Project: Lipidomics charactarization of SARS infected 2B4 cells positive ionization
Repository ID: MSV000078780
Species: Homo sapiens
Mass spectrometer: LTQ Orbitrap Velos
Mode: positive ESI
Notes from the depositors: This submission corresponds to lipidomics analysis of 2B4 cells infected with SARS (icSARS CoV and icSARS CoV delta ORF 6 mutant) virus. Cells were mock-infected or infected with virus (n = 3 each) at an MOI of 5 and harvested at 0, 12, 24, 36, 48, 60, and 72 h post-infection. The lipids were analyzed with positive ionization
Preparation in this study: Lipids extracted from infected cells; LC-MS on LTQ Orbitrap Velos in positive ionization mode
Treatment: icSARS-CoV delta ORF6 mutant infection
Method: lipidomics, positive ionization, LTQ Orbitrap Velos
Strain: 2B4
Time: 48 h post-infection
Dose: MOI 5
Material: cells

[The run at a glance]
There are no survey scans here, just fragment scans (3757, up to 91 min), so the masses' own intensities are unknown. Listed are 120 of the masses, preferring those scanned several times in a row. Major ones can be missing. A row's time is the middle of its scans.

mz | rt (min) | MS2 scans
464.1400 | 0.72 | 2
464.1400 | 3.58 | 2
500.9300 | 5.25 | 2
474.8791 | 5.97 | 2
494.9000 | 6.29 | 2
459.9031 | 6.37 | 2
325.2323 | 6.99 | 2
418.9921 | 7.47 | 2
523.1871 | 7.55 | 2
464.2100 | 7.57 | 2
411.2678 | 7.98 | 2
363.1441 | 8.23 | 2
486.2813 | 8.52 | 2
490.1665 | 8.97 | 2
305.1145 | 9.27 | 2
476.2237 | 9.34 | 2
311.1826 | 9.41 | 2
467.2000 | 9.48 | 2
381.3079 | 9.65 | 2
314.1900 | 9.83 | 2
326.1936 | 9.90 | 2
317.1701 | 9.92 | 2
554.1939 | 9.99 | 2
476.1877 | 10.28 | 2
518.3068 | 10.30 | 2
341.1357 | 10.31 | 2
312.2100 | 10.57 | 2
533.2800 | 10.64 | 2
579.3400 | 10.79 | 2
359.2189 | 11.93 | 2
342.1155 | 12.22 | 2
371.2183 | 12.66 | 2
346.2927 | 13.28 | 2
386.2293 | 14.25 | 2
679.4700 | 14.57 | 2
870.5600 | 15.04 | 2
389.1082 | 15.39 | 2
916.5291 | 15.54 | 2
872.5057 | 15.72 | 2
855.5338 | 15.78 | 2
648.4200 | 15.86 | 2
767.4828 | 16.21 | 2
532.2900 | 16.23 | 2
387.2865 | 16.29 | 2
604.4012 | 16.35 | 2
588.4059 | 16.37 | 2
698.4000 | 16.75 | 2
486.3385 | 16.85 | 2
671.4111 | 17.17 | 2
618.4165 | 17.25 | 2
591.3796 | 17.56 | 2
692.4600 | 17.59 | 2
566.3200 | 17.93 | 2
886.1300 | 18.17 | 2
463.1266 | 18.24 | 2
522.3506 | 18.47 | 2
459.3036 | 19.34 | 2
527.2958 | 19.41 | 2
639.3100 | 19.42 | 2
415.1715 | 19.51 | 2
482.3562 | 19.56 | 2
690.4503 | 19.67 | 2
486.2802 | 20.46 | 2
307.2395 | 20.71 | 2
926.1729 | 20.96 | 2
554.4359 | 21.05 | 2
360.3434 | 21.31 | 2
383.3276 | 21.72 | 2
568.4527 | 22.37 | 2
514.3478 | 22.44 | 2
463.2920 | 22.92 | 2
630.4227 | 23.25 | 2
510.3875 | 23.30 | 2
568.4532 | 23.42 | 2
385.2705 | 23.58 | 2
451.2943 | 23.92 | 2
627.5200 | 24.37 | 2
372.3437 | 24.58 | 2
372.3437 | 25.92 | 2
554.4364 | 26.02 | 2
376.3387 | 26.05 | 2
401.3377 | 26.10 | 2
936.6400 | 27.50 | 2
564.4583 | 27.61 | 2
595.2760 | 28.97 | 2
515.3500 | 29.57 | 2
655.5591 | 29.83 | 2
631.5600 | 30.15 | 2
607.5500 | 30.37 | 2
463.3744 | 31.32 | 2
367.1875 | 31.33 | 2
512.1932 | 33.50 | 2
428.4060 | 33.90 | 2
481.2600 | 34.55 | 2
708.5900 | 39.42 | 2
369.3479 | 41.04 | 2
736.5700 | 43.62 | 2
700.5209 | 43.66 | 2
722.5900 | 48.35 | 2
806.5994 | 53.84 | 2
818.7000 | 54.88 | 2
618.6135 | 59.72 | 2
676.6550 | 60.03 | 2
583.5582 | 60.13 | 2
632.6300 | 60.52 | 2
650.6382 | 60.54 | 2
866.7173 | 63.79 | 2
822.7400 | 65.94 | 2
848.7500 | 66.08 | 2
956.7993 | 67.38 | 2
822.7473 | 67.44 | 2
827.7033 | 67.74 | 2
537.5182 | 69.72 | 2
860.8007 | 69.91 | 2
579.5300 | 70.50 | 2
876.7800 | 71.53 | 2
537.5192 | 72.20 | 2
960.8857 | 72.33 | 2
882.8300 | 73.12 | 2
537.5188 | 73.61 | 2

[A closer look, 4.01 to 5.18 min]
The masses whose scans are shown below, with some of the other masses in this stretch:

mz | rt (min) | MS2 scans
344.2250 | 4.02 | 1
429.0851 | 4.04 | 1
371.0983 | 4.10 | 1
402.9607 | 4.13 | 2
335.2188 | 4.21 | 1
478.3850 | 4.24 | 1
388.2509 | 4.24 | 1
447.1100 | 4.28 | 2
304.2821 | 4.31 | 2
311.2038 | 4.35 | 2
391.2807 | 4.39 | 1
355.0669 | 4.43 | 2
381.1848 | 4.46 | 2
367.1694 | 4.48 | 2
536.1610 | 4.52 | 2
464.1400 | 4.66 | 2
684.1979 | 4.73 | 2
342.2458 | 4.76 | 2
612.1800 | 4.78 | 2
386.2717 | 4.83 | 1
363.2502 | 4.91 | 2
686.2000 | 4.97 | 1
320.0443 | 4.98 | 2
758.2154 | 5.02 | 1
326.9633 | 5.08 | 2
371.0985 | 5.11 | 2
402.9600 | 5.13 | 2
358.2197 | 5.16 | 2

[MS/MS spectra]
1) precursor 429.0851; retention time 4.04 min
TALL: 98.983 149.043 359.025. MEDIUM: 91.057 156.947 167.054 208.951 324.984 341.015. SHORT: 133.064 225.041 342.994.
Likely siloxane background ion.

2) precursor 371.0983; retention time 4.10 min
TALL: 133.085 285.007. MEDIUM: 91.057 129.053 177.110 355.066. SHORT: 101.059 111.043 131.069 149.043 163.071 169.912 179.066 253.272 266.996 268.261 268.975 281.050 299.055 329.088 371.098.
Likely siloxane background ion.

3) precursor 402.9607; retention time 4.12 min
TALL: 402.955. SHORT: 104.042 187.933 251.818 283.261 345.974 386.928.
Likely inorganic or metal-containing ion.

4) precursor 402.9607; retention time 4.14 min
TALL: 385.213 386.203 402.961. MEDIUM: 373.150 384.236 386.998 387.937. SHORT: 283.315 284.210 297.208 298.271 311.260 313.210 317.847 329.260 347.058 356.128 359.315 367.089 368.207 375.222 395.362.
Likely inorganic or metal-containing ion. This scan alone may not settle the call.

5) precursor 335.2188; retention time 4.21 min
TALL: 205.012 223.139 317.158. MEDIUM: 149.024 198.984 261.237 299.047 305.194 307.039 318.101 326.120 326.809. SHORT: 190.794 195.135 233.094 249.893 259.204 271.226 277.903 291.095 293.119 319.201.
Tentative composition C20H31O4+. Some main peaks are unassigned, so the spectrum may be mixed.

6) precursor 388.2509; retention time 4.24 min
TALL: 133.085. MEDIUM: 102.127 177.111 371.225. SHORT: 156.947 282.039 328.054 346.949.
Likely Octaethylene glycol, OCCOCCOCCOCCOCCOCCOCCOCCO (C16H34O9, [M+NH4]+).
Peak assignments:
133.085 = C6H13O3+ (*CCOCCOCCO)
177.111 = C8H17O4+ (*CCOCCOCCOCCO)
371.225 = C16H35O9+ (loss of NH3)
Chance of each structure for C16H34O9 [M+NH4]+:
88% Octaethylene glycol, OCCOCCOCCOCCOCCOCCOCCOCCO
12% none of these

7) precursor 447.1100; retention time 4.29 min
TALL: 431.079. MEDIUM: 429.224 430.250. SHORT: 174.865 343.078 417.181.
Formula candidates: C19H19N4O9+ 0.09.

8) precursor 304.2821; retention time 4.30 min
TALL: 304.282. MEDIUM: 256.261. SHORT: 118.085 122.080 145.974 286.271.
Tentatively N,N-bis(2-hydroxyethyl)tridecan-1-amine oxide, CCCCCCCCCCCCC[N+]([O-])(CCO)CCO or a related isomer (C17H37NO3, [M+H]+).
Peak assignments:
118.085 = C5H12NO2+ (loss of C12H26O)
122.080 = C4H12NO3+ (loss of C13H26)
256.261 = C16H34NO+ (loss of CH4O2)
286.271 = C17H36NO2+ (loss of H2O)
304.282 = C17H38NO3+ precursor
Chance of each structure for C17H37NO3 [M+H]+:
39% N,N-bis(2-hydroxyethyl)tridecan-1-amine oxide, CCCCCCCCCCCCC[N+]([O-])(CCO)CCO
61% none of these

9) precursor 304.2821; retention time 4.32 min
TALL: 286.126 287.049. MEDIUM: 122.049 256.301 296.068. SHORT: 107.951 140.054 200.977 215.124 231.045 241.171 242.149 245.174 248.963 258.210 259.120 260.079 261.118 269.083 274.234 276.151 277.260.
Ion formula C17H38NO3+; adduct and structure open. This scan alone may not settle the call. Some main peaks are unassigned, so the spectrum may be mixed.

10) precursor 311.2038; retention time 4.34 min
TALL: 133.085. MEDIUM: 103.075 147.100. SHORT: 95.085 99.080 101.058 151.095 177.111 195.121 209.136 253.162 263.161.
C14H31O7+; most likely C14H30O7 as [M+H]+. No structure assigned.
Peak assignments:
103.075 = C5H11O2+
133.085 = C6H13O3+ (loss of C8H18O4)
147.100 = C7H15O3+ (loss of C7H16O4)
151.095 = C6H15O4+ (loss of C8H16O3)
177.111 = C8H17O4+ (loss of C6H14O3)
195.121 = C8H19O5+ (loss of C6H12O2)
Chance of each structure for C14H30O7 [M+H]+:
24% COCCOCCOCCOCCOCCOCCOC
6% OCCCOCCOCCOCCOCCOCCCO
3% CC(O)COC(C)COCCOCCOCCOCCO (in silico)
3% CC(O)COCCOCCOCCOCCOCC(C)O (in silico)
64% none of these

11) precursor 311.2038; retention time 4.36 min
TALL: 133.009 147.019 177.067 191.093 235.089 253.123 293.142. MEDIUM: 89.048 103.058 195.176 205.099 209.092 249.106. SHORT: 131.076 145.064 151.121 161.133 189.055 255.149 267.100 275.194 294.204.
Tentative composition C14H31O7+. This scan alone may not settle the call. Some main peaks are unassigned, so the spectrum may be mixed.

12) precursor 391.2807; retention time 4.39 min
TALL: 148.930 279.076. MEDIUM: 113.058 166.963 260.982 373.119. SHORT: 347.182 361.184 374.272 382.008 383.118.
Tentative composition C24H39O4+. Some main peaks are unassigned, so the spectrum may be mixed.

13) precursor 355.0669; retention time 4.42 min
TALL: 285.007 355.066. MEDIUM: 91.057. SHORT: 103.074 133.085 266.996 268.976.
Likely siloxane background ion.

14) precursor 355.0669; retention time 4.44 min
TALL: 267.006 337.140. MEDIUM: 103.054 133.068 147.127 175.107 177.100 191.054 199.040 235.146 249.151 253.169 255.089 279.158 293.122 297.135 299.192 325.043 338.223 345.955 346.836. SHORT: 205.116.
Likely siloxane background ion. This scan alone may not settle the call.

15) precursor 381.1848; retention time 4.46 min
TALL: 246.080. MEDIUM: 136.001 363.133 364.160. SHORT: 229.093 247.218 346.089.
Ion formula C16H25N6O5+; adduct and structure open. This scan alone may not settle the call. Some main peaks are unassigned, so the spectrum may be mixed.

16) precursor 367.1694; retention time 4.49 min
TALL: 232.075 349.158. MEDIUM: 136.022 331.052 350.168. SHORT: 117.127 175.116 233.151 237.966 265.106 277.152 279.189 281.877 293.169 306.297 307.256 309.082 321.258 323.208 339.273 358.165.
C15H23N6O5+; most likely C15H22N6O5 as [M+H]+. No structure assigned. This scan alone may not settle the call.
Peak assignments:
293.169 = C13H21N6O2+ (loss of C2H2O3)
349.158 = C15H21N6O4+ (loss of H2O)
350.168 = C15H22N6O4+•
Chance of each structure for C15H22N6O5 [M+H]+:
6% CC(C)C(N)C(=O)OC1C(CO)OC(n2cnc3c(N)ncnc32)C1O (in silico)
5% CC(C)C(N)C(=O)OC1C(O)C(CO)OC1n1cnc2c(N)ncnc21 (in silico)
89% none of these

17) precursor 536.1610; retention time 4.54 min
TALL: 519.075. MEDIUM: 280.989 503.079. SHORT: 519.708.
Likely siloxane background ion. This scan alone may not settle the call.

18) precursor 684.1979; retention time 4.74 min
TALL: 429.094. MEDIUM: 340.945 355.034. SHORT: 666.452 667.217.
Likely siloxane background ion. This scan alone may not settle the call.

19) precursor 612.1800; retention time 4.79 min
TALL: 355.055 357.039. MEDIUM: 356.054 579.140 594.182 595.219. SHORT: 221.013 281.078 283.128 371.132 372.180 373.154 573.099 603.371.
Likely siloxane background ion. This scan alone may not settle the call.

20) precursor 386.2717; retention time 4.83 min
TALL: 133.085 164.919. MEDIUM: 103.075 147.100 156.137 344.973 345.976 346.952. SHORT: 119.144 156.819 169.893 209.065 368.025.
Tentative composition C17H40NO8+.

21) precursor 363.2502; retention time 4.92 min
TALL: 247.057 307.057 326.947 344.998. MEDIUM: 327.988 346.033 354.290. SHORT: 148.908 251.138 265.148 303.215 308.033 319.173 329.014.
Tentative composition C22H35O4+. This scan alone may not settle the call. Some main peaks are unassigned, so the spectrum may be mixed.

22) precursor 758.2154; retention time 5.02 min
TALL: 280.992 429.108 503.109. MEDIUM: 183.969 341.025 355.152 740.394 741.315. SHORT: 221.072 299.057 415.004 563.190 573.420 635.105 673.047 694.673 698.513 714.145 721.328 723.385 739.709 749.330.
Likely siloxane background ion. This scan alone may not settle the call.

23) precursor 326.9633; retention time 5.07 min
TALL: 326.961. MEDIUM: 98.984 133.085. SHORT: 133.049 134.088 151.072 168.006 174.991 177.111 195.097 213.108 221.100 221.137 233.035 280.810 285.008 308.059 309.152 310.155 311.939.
Likely inorganic or metal-containing ion. This scan alone may not settle the call.

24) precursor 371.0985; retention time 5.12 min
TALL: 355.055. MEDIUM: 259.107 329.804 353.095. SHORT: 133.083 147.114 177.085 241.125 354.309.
Likely siloxane background ion. This scan alone may not settle the call.

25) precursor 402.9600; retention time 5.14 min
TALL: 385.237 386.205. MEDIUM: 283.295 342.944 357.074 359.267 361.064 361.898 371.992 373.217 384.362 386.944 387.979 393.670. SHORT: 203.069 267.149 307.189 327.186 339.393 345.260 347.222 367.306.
Likely inorganic or metal-containing ion. This scan alone may not settle the call.

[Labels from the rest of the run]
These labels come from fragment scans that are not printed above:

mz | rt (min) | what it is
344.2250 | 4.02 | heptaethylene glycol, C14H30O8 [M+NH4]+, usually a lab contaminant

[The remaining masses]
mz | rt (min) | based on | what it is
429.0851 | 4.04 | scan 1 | probably a siloxane background ion
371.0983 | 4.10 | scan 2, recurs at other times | probably a siloxane background ion (perhaps background, or a peak's tail)
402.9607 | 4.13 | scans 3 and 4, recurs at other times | probably an inorganic or metal-containing ion (perhaps background, or a peak's tail)
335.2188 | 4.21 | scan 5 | tentatively C20H31O4+ (the spectrum may be mixed)
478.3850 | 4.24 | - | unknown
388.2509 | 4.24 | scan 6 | likely Octaethylene glycol, C16H34O9 [M+NH4]+, usually a lab contaminant
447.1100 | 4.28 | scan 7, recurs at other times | unknown (perhaps background, or a peak's tail)
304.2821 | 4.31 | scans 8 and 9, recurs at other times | tentatively N,N-bis(2-hydroxyethyl)tridecan-1-amine oxide or an isomer, C17H37NO3 [M+H]+, usually a lab contaminant (perhaps background, or a peak's tail)
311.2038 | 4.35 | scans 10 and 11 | probably C14H30O7 [M+H]+
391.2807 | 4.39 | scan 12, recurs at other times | tentatively C24H39O4+ (the spectrum may be mixed) (perhaps background, or a peak's tail)
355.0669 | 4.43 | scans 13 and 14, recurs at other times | probably a siloxane background ion (perhaps background, or a peak's tail)
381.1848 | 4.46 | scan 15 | probably C16H25N6O5+ (the spectrum may be mixed)
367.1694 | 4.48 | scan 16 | probably C15H22N6O5 [M+H]+
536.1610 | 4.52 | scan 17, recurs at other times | probably a siloxane background ion (perhaps background, or a peak's tail)
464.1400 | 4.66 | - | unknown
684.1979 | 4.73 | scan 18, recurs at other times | probably a siloxane background ion (perhaps background, or a peak's tail)
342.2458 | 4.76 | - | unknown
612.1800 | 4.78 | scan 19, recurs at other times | probably a siloxane background ion (perhaps background, or a peak's tail)
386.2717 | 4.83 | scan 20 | tentatively C17H40NO8+
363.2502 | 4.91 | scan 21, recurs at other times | tentatively C22H35O4+ (the spectrum may be mixed) (perhaps background, or a peak's tail)
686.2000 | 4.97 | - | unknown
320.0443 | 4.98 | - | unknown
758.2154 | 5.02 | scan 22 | probably a siloxane background ion
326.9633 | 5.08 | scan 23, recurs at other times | probably an inorganic or metal-containing ion (perhaps background, or a peak's tail)
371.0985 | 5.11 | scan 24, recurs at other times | probably a siloxane background ion (perhaps background, or a peak's tail)
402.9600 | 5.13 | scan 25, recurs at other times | probably an inorganic or metal-containing ion (perhaps background, or a peak's tail)
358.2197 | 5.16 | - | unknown